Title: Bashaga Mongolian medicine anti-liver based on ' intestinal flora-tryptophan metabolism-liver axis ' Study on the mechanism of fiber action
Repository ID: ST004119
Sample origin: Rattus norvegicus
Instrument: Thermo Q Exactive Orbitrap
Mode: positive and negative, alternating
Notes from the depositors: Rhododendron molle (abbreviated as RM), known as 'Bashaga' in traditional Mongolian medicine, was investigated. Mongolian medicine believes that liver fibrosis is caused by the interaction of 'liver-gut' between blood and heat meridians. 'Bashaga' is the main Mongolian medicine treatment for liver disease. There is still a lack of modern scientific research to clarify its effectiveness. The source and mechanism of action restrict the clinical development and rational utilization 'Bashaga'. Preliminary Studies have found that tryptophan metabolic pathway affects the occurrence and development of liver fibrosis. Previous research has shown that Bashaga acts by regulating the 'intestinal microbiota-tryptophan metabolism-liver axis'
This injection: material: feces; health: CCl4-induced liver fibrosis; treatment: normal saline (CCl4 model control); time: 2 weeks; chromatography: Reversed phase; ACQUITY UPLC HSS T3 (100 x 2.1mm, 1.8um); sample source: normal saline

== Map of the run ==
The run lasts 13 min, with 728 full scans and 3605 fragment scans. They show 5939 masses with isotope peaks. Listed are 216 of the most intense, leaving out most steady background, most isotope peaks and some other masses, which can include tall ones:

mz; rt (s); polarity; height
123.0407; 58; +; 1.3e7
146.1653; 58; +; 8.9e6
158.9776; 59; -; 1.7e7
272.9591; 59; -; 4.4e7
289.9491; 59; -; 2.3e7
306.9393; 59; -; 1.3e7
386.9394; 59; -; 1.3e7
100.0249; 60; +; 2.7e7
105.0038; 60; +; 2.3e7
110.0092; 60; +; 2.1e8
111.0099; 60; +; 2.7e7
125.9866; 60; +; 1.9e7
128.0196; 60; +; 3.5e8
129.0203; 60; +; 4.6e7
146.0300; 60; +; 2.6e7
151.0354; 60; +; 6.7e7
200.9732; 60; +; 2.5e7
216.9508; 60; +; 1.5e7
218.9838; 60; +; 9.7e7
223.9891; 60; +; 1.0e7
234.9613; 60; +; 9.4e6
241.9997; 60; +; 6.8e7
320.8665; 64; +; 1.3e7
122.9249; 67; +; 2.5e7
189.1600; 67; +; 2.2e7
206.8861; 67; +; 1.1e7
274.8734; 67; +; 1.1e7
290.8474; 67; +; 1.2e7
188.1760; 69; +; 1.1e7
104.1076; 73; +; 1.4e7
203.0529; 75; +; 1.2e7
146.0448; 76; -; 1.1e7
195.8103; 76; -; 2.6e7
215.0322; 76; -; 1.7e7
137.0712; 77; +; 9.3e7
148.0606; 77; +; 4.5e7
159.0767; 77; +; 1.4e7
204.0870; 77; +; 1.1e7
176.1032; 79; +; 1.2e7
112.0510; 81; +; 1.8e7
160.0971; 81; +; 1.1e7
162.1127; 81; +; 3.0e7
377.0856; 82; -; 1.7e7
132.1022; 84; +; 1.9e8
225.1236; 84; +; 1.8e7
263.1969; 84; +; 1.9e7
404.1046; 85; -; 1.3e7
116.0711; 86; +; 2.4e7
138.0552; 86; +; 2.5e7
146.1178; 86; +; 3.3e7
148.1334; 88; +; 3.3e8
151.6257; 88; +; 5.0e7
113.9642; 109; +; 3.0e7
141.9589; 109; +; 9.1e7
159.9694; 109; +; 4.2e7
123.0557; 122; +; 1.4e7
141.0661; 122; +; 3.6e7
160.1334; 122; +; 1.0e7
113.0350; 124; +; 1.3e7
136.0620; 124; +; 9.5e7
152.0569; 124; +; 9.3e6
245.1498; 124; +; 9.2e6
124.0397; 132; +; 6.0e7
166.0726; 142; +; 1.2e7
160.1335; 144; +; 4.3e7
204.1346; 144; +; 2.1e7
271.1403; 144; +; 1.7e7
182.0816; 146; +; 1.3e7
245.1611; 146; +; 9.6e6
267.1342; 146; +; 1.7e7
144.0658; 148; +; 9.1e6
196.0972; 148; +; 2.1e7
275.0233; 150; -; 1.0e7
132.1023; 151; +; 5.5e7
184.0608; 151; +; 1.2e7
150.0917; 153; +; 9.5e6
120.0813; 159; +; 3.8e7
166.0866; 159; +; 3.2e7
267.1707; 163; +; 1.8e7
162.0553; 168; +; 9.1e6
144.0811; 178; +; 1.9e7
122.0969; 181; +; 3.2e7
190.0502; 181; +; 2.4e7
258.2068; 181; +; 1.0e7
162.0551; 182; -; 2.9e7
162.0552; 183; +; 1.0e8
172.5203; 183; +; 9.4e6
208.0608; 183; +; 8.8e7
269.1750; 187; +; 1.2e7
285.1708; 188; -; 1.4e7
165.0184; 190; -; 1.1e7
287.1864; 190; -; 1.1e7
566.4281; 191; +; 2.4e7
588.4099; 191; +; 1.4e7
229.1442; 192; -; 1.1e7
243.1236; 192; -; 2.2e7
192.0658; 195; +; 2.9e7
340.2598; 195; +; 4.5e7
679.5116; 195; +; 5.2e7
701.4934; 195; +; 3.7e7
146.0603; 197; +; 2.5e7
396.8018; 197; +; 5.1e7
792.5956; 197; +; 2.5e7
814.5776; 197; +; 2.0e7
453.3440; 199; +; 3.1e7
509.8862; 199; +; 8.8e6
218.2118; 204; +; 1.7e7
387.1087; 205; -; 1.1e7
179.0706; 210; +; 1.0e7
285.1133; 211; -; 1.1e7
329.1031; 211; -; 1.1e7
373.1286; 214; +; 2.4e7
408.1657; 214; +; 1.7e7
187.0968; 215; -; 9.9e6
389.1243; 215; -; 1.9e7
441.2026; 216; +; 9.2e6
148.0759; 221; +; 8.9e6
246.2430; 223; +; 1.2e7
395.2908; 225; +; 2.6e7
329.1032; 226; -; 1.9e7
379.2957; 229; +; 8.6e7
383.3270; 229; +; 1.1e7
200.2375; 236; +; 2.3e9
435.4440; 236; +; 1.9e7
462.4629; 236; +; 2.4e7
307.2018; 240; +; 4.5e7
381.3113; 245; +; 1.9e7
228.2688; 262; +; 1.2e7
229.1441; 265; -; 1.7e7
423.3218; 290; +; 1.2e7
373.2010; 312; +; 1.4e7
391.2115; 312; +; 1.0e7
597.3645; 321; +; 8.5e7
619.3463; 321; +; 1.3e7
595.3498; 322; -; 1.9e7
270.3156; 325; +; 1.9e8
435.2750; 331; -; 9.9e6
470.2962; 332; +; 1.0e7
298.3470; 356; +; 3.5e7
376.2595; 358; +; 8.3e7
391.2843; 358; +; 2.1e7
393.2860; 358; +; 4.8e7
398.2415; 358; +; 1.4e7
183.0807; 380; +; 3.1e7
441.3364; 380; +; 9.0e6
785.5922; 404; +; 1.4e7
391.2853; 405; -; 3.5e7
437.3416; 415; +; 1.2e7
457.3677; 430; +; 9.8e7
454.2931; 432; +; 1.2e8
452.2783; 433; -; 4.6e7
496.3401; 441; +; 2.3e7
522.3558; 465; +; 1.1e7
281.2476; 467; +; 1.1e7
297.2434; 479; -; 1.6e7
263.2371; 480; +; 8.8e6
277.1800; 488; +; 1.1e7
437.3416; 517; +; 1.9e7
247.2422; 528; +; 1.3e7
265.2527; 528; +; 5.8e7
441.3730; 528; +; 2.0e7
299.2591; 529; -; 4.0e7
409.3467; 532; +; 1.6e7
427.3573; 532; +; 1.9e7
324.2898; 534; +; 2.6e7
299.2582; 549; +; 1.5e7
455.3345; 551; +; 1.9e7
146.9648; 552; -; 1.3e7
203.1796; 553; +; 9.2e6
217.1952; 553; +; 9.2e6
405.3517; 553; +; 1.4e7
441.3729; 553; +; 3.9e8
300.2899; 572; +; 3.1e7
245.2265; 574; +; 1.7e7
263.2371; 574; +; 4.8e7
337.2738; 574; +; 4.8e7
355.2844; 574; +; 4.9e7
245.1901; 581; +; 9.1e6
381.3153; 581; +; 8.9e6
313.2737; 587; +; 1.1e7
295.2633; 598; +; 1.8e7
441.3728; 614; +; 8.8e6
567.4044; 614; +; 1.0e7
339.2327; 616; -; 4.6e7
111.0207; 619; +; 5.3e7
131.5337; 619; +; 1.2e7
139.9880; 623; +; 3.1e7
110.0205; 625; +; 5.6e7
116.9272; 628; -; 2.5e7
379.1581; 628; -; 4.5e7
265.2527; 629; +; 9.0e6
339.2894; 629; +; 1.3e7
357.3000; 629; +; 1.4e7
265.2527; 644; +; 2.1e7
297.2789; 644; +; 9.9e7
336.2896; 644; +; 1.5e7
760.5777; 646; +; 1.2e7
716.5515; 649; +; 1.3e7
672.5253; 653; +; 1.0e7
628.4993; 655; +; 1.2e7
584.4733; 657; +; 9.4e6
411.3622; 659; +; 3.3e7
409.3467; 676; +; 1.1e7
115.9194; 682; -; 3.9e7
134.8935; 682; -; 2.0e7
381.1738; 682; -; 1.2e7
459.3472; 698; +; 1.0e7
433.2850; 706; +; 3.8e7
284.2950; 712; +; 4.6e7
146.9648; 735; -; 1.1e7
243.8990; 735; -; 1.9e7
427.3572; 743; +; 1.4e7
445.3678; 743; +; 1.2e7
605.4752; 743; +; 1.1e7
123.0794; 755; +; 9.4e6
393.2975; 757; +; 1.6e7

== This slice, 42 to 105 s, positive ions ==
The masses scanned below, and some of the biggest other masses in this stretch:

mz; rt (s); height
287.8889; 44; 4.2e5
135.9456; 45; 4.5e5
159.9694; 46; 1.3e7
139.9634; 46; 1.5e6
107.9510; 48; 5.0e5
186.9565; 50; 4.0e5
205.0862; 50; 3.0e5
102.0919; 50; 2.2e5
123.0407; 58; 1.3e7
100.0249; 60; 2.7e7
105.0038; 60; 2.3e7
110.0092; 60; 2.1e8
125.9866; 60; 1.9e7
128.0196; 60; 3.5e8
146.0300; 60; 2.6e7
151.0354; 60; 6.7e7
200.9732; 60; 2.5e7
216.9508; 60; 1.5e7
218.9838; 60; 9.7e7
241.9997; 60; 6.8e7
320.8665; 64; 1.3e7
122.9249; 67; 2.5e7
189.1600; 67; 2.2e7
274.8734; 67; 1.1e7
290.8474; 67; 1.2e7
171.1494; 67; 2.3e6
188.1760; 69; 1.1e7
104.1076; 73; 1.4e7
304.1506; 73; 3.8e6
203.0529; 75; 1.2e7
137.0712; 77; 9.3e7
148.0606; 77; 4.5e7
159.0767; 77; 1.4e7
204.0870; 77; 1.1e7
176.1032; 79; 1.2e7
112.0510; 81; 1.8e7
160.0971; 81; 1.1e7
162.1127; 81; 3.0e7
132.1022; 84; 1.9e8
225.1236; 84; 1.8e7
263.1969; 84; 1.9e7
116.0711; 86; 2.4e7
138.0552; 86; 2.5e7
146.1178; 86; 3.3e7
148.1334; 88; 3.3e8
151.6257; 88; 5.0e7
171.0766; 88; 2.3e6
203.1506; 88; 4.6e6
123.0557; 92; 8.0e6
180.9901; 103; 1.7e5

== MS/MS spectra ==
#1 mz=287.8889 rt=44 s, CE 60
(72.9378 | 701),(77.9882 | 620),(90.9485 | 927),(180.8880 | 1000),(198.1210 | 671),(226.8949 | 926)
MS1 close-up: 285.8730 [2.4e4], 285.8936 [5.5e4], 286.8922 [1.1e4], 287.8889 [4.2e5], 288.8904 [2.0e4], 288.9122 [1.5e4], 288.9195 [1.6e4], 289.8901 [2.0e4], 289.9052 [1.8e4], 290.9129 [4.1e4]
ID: Reads as inorganic or metal-containing ion.

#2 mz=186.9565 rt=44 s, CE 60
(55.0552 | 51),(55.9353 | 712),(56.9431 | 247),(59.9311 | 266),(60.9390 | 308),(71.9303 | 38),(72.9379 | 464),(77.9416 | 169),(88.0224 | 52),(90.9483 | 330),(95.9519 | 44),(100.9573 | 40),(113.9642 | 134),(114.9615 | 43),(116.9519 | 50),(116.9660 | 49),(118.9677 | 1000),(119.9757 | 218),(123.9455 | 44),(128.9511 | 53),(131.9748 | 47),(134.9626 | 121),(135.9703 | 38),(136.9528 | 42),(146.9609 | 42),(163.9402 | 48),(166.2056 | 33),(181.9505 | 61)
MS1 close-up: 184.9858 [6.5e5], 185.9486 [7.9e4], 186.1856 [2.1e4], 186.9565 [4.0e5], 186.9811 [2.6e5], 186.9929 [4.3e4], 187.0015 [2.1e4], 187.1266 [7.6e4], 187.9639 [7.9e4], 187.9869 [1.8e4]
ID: Reads as inorganic or metal-containing ion. The spectrum may be mixed.

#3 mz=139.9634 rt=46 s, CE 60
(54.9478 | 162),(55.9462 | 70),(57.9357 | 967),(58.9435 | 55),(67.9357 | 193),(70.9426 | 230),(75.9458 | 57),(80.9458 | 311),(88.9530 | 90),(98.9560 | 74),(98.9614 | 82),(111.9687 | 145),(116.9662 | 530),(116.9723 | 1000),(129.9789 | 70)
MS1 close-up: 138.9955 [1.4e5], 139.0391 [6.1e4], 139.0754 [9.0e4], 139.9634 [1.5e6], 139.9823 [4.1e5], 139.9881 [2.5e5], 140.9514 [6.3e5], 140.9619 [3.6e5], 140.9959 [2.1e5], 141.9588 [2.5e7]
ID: Reads as inorganic or metal-containing ion.

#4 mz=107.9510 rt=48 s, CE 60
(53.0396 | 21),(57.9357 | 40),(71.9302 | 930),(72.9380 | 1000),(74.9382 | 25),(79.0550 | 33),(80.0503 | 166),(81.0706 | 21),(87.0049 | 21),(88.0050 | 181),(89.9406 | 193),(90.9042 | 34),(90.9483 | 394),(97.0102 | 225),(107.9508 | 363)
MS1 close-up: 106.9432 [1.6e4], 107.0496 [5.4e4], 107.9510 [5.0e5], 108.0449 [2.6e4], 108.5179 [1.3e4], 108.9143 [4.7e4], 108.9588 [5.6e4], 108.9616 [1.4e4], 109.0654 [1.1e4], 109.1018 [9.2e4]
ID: Reads as inorganic or metal-containing ion.

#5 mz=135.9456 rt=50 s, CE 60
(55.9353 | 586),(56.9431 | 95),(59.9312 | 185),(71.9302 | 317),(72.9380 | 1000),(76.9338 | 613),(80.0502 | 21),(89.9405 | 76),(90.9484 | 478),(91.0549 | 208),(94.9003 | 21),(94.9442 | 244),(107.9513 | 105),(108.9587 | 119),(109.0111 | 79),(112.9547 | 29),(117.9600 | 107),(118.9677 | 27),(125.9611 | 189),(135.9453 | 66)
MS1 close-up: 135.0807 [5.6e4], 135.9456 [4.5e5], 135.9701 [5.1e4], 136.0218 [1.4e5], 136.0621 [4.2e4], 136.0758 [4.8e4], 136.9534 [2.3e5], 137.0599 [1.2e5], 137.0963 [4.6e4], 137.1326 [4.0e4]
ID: Reads as inorganic or metal-containing ion.

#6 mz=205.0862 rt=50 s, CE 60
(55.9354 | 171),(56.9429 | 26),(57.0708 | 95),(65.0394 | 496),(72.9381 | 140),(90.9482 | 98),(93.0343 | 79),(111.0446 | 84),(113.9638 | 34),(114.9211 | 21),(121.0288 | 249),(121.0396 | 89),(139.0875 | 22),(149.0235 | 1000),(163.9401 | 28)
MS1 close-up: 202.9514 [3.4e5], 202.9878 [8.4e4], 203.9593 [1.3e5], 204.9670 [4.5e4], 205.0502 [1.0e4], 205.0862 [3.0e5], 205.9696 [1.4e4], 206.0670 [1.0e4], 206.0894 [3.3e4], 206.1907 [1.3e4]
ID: Tentatively Monobutyl phthalate, CCCCOC(=O)c1ccccc1C(=O)O (C12H14O4, [M+H-H2O]+). Class: Benzene and substituted derivatives.
Peak assignments:
  57.0708 = C4H9+ (loss of C8H4O3)
  65.0394 = C5H5+ (loss of C7H8O3)
  93.0343 = C6H5O+ (loss of C6H8O2)
  111.0446 = C6H7O2+ (loss of C6H6O)
  121.0288 = C7H5O2+ (loss of C5H8O)
  149.0235 = C8H5O3+ (loss of C4H8)
Structure candidates for C12H14O4 [M+H-H2O]+, most likely first:
  Monobutyl phthalate, CCCCOC(=O)c1ccccc1C(=O)O: 0.60
  not listed: 0.40

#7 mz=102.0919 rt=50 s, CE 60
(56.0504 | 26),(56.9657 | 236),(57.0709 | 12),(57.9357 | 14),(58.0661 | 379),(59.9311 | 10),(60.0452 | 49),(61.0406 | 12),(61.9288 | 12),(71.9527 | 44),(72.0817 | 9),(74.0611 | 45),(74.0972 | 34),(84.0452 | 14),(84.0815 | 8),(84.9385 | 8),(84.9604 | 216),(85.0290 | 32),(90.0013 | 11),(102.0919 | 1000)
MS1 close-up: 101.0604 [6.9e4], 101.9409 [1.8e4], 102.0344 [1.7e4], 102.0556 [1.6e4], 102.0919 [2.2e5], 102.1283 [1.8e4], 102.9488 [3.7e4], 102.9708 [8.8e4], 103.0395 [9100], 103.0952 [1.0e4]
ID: The ion is C5H12NO+.

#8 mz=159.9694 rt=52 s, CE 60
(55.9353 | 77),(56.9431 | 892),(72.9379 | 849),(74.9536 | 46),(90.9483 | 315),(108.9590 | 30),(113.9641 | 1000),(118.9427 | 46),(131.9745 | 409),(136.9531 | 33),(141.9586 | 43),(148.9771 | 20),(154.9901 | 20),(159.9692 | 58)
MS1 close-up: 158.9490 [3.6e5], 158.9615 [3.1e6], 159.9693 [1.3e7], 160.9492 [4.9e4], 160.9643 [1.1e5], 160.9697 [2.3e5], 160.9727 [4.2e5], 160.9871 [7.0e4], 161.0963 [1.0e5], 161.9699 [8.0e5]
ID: Reads as inorganic or metal-containing ion.

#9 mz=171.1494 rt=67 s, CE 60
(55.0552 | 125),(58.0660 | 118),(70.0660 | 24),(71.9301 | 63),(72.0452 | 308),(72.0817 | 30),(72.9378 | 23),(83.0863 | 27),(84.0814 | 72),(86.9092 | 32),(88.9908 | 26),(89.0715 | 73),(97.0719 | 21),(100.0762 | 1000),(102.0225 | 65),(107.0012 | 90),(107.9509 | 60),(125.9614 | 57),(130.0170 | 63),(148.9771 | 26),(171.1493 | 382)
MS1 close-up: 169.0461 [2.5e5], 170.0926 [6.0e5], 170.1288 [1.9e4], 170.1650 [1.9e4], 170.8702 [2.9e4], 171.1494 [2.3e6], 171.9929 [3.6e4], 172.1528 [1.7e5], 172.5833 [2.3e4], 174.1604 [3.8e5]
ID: The ion is C9H19N2O+.
Peak assignments:
  55.0552 = C4H7+ (loss of C5H12N2O)
  58.0660 = C3H8N+ (loss of C6H11NO)
  72.0452 = C3H6NO+ (loss of C6H13N)
  84.0814 = C5H10N+ (loss of C4H9NO)
  89.0715 = C3H9N2O+ (loss of C6H10)
  100.0762 = C5H10NO+ (loss of C4H9N)
  171.1493 = C9H19N2O+ (precursor)

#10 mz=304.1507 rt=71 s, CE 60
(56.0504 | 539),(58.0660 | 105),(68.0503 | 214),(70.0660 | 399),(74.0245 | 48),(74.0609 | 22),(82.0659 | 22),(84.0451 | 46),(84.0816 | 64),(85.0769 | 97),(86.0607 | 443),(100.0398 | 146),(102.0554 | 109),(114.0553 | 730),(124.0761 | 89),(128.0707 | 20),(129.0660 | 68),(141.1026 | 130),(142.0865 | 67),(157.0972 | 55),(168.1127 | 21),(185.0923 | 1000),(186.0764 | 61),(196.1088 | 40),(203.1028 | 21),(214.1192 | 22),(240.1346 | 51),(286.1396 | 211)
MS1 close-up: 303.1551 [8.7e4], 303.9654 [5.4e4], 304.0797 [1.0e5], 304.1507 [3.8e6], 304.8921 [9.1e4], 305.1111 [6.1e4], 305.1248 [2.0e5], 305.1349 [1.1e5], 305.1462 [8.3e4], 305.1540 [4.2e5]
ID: C12H22N3O6+; most likely C12H21N3O6 as [M+H]+. No structure assigned. Class: Carboxylic acids and derivatives.
Peak assignments:
  56.0504 = C3H6N+
  58.0660 = C3H8N+
  68.0503 = C4H6N+
  70.0660 = C4H8N+
  74.0245 = C2H4NO2+
  84.0451 = C4H6NO+
  84.0816 = C5H10N+
  85.0769 = C4H9N2+
  86.0607 = C4H8NO+
  100.0398 = C4H6NO2+
  102.0554 = C4H8NO2+
  114.0553 = C5H8NO2+ (loss of C7H14N2O4)
  124.0761 = C7H10NO+ (loss of C5H12N2O5)
  129.0660 = C5H9N2O2+ (loss of C7H13NO4)
  141.1026 = C7H13N2O+ (loss of C5H9NO5)
  142.0865 = C7H12NO2+ (loss of C5H10N2O4)
  157.0972 = C7H13N2O2+ (loss of C5H9NO4)
  185.0923 = C8H13N2O3+ (loss of C4H9NO3)
  186.0764 = C8H12NO4+ (loss of C4H10N2O2)
  196.1088 = C9H14N3O2+ (loss of C3H8O4)
  240.1346 = C11H18N3O3+ (loss of CH2O2 + H2O)
Structure candidates for C12H21N3O6 [M+H]+, most likely first:
  Nicotianamine, NC(CCNC(CCN1CCC1C(=O)O)C(=O)O)C(=O)O: 0.49
  NC(CC(NCCCN1CCC1C(=O)O)C(=O)O)C(=O)O: 0.08
  not listed: 0.43

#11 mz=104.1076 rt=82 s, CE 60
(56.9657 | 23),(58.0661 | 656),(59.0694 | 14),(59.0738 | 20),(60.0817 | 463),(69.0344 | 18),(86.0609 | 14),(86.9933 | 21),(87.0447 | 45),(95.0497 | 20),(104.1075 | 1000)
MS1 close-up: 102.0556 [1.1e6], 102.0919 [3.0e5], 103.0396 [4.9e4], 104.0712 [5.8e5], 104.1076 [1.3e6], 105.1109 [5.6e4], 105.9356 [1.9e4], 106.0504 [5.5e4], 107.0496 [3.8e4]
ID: [M]+ of C5H14NO: Choline, C[N+](C)(C)CCO. Class: Organonitrogen compounds.
Peak assignments:
  58.0661 = C3H8N+ dimethyliminium
  60.0817 = C3H10N+ protonated trimethylamine
  104.1075 = C5H14NO+ (precursor)
Structure candidates for C5H14NO [M]+, most likely first:
  Choline, C[N+](C)(C)CCO: 0.91
  not listed: 0.09

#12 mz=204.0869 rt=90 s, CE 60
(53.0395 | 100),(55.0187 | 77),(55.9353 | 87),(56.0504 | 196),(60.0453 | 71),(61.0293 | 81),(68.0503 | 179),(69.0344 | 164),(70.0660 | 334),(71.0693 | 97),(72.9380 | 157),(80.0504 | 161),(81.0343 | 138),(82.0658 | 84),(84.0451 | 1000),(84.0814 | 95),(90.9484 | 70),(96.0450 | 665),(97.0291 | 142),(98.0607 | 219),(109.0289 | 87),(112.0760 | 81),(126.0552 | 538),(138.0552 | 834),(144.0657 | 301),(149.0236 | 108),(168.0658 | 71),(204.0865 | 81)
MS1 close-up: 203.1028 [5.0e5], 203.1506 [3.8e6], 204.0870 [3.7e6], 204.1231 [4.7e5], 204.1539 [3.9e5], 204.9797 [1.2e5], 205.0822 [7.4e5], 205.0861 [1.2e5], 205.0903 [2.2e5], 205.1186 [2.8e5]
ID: The ion is C8H14NO5+.
Peak assignments:
  53.0395 = C4H5+ (loss of C4H9NO5)
  55.0187 = C3H3O+ (loss of C5H11NO4)
  56.0504 = C3H6N+ (loss of C5H8O5)
  60.0453 = C2H6NO+ (loss of C6H8O4)
  61.0293 = C2H5O2+ (loss of C6H9NO3)
  68.0503 = C4H6N+ (loss of C4H8O5)
  69.0344 = C4H5O+ (loss of C4H9NO4)
  70.0660 = C4H8N+ (loss of C4H6O5)
  80.0504 = C5H6N+ (loss of C3H8O5)
  81.0343 = C5H5O+ (loss of C3H9NO4)
  82.0658 = C5H8N+ (loss of C3H6O5)
  84.0451 = C4H6NO+ (loss of C4H8O4)
  84.0814 = C5H10N+ (loss of C3H4O5)
  96.0450 = C5H6NO+ (loss of C3H8O4)
  97.0291 = C5H5O2+ (loss of C3H9NO3)
  98.0607 = C5H8NO+ (loss of C3H6O4)
  109.0289 = C6H5O2+
  112.0760 = C6H10NO+ (loss of C2H4O4)
  126.0552 = C6H8NO2+ (loss of C2H6O3)
  138.0552 = C7H8NO2+
  144.0657 = C6H10NO3+ (loss of C2H4O2)
  168.0658 = C8H10NO3+ (loss of 2 H2O)
  204.0865 = C8H14NO5+ (precursor)

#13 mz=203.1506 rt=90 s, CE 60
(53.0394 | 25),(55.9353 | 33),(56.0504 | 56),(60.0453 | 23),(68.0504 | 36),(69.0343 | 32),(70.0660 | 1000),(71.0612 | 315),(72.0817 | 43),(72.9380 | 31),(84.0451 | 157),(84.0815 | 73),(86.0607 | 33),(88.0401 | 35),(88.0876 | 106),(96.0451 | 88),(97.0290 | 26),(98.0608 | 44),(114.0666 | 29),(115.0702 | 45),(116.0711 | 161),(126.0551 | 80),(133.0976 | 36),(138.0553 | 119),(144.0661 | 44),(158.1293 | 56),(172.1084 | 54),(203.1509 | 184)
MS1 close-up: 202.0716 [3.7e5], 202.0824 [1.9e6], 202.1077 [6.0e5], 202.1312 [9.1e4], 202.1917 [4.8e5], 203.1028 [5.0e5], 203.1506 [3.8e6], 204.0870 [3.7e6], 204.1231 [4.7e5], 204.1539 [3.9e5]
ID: C8H19N4O2+; most likely C8H18N4O2 as [M+H]+. No structure assigned. Class: Carboxylic acids and derivatives.
Peak assignments:
  56.0504 = C3H6N+ (loss of C5H13N3O2)
  70.0660 = C4H8N+ (loss of C4H11N3O2)
  71.0612 = C3H7N2+ (loss of C5H12N2O2)
  72.0817 = C4H10N+ (loss of C4H9N3O2)
  84.0451 = C4H6NO+ (loss of C4H13N3O)
  84.0815 = C5H10N+ (loss of C3H9N3O2)
  88.0876 = C3H10N3+ (loss of C5H9NO2)
  96.0451 = C5H6NO+
  98.0608 = C5H8NO+ (loss of C3H11N3O)
  116.0711 = C5H10NO2+ (loss of C3H9N3)
  158.1293 = C7H16N3O+ (loss of CH3NO)
  172.1084 = C7H14N3O2+ (loss of CH5N)
  203.1509 = C8H19N4O2+ (precursor)
Structure candidates for C8H18N4O2 [M+H]+, most likely first:
  Symmetric dimethylarginine, CN=C(NC)NCCCC(N)C(=O)O: 0.34
  not listed: 0.66

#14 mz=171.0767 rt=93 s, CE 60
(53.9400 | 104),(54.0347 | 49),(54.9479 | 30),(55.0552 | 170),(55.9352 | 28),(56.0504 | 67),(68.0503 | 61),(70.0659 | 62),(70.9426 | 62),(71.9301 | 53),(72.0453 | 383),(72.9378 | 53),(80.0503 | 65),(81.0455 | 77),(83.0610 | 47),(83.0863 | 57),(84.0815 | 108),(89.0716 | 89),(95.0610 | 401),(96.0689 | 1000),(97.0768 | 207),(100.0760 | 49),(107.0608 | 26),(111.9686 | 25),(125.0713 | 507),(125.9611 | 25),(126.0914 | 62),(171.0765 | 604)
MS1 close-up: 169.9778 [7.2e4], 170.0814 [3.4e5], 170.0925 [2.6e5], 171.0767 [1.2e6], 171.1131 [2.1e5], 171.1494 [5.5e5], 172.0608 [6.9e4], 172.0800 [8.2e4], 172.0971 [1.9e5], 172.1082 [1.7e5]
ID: Tentatively 1-methyl-5-imidazolelactic acid, Cn1cncc1CC(O)C(=O)O (C7H10N2O3, [M+H]+). Class: Azoles.
Peak assignments:
  54.0347 = C3H4N+ (loss of C4H7NO3)
  55.0552 = C4H7+ (loss of C3H4N2O3)
  56.0504 = C3H6N+ (loss of C4H5NO3)
  68.0503 = C4H6N+ (loss of C3H5NO3)
  70.0659 = C4H8N+ (loss of C3H3NO3)
  72.0453 = C3H6NO+ (loss of C4H5NO2)
  80.0503 = C5H6N+ (loss of C2H5NO3)
  81.0455 = C4H5N2+ (loss of C3H6O3)
  83.0610 = C4H7N2+ (loss of C3H4O3)
  83.0863 = C6H11+ (loss of CN2O3)
  84.0815 = C5H10N+ (loss of C2HNO3)
  89.0716 = C3H9N2O+ (loss of C4H2O2)
  95.0610 = C5H7N2+ (loss of C2H4O3)
  97.0768 = C5H9N2+ (loss of C2H2O3)
  100.0760 = C5H10NO+ (loss of C2HNO2)
  125.0713 = C6H9N2O+ (loss of CH2O2)
  171.0765 = C7H11N2O3+ (precursor)
Structure candidates for C7H10N2O3 [M+H]+, most likely first:
  1-methyl-5-imidazolelactic acid, Cn1cncc1CC(O)C(=O)O: 0.61
  2-hydroxy-3-(1-methylimidazol-4-yl)propanoic acid, Cn1cnc(CC(O)C(=O)O)c1: 0.07
  not listed: 0.32

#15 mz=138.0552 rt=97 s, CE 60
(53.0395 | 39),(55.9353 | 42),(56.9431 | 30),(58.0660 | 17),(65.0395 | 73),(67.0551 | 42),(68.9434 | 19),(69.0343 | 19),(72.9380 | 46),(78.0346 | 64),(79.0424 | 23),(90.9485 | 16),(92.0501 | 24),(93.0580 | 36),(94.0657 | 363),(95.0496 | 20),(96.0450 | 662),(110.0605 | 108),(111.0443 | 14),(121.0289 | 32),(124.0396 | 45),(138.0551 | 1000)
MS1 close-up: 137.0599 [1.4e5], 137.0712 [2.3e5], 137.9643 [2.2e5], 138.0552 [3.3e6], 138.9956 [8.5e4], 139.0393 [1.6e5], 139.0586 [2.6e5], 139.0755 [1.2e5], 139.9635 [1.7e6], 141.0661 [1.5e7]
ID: Formula C7H7NO2, ion [M+H]+. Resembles Homarine (C[n+]1ccccc1C(=O)[O-]) but not peak for peak; possibly an isomer. Belongs to Pyridines and derivatives.
Peak assignments:
  53.0395 = C4H5+ (loss of C3H3NO2)
  67.0551 = C5H7+ (loss of C2HNO2)
  78.0346 = C5H4N+ (loss of C2H4O2)
  94.0657 = C6H8N+ (loss of CO2)
  96.0450 = C5H6NO+ (loss of C2H2O)
  110.0605 = C6H8NO+ (loss of CO)
  124.0396 = C6H6NO2+ (loss of CH2)
  138.0551 = C7H8NO2+ (precursor)

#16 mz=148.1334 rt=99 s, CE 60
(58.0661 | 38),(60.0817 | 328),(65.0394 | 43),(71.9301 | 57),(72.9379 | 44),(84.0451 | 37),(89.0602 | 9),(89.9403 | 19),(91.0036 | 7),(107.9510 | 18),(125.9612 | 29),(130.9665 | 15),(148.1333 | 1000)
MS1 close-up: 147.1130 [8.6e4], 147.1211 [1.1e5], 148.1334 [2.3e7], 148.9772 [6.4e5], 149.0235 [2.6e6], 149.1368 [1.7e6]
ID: The ion is C7H18NO2+.
Peak assignments:
  58.0661 = C3H8N+ (loss of C4H10O2)
  60.0817 = C3H10N+ (loss of C4H8O2)
  65.0394 = C5H5+
  148.1333 = C7H18NO2+ (precursor)
Structure candidates for C7H18NO2 [M]+, most likely first:
  2,4-dihydroxybutyl(trimethyl)azanium, C[N+](C)(C)CC(O)CCO: 0.15
  2-(2-hydroxyethoxy)ethyl-trimethylazanium, C[N+](C)(C)CCOCCO: 0.11
  CC(O)C(O)C[N+](C)(C)C (in silico): 0.09
  1,3-dihydroxybutan-2-yl(trimethyl)azanium, CC(O)C(CO)[N+](C)(C)C: 0.05
  not listed: 0.60

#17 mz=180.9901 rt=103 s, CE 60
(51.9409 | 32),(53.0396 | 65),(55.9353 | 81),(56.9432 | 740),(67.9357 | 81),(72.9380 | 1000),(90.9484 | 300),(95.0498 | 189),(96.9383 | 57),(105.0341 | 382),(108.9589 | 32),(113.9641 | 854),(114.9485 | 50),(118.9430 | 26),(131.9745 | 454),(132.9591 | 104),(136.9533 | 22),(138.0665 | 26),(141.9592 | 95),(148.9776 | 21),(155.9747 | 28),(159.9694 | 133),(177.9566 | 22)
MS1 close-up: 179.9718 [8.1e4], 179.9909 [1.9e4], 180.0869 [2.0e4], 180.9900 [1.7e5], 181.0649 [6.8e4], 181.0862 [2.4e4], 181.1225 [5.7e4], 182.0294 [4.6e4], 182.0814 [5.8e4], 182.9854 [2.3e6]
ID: Reads as inorganic or metal-containing ion. The spectrum may be mixed.

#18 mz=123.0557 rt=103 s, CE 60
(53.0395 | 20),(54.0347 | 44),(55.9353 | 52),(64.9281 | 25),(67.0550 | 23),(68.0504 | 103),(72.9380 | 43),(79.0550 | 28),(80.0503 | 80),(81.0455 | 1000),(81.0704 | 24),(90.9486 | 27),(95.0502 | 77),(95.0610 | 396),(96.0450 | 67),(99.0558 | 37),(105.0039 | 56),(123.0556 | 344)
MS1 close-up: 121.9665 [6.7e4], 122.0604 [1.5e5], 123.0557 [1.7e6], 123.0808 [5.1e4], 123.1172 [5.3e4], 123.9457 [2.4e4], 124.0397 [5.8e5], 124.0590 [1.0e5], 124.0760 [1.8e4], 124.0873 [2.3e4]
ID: The ion is C6H7N2O+.
Peak assignments:
  54.0347 = C3H4N+ (loss of C3H3NO)
  68.0504 = C4H6N+ (loss of C2HNO)
  80.0503 = C5H6N+ (loss of HNCO)
  81.0455 = C4H5N2+ (loss of C2H2O)
  95.0610 = C5H7N2+ (loss of CO)
  96.0450 = C5H6NO+ (loss of HCN)
  123.0556 = C6H7N2O+ (precursor)

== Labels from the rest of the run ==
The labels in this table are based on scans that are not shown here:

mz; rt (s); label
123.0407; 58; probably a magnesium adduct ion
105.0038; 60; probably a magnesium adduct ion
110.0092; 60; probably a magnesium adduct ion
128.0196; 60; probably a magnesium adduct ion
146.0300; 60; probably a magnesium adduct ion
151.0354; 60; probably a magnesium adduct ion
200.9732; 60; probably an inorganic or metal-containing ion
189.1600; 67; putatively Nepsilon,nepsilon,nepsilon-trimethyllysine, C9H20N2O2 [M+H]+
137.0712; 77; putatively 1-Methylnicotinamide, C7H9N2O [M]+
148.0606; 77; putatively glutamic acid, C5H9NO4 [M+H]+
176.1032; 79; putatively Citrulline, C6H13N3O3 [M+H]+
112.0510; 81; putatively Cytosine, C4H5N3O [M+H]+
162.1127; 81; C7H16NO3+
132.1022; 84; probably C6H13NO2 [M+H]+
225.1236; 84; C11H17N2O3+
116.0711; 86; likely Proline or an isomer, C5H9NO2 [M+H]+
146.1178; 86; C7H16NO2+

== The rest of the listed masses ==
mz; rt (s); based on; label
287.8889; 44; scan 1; probably an inorganic or metal-containing ion
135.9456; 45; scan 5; probably an inorganic or metal-containing ion
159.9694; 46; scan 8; probably an inorganic or metal-containing ion
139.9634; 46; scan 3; probably an inorganic or metal-containing ion
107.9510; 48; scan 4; probably an inorganic or metal-containing ion
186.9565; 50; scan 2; probably an inorganic or metal-containing ion
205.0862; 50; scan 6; tentatively Monobutyl phthalate, C12H14O4 [M+H-H2O]+, usually a lab contaminant
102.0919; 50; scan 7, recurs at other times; probably C5H12NO+ (perhaps background, or a peak's tail)
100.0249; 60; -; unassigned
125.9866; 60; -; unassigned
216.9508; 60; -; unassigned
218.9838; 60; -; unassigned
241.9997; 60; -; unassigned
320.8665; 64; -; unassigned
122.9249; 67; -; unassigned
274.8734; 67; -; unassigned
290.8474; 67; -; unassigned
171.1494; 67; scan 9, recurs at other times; C9H19N2O+ (perhaps background, or a peak's tail)
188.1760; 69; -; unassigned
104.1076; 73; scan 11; Choline, C5H14NO [M]+
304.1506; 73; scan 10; probably C12H21N3O6 [M+H]+
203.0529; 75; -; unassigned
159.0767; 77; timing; probably [M+H-NH3]+ of the molecule that gives 176.1032 (putatively Citrulline)
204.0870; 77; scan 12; C8H14NO5+
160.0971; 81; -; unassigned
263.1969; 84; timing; probably [2M+H]+ of the molecule that gives 132.1022 (C6H13NO2)
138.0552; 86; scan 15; tentatively Homarine or an isomer, C7H7NO2 [M+H]+
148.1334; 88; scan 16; C7H18NO2+
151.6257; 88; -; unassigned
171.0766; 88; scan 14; tentatively 1-methyl-5-imidazolelactic acid, C7H10N2O3 [M+H]+
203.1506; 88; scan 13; probably C8H18N4O2 [M+H]+
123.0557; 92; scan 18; C6H7N2O+
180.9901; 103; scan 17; probably an inorganic or metal-containing ion

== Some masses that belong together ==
- At 79 s, 2 masses probably come from one molecule, putatively Citrulline (C6H13N3O3): 176.1032 [M+H]+ and 159.0767 [M+H-NH3]+.
- At 84 s, 2 masses probably come from one molecule, C6H13NO2: 132.1022 [M+H]+ and 263.1969 [2M+H]+.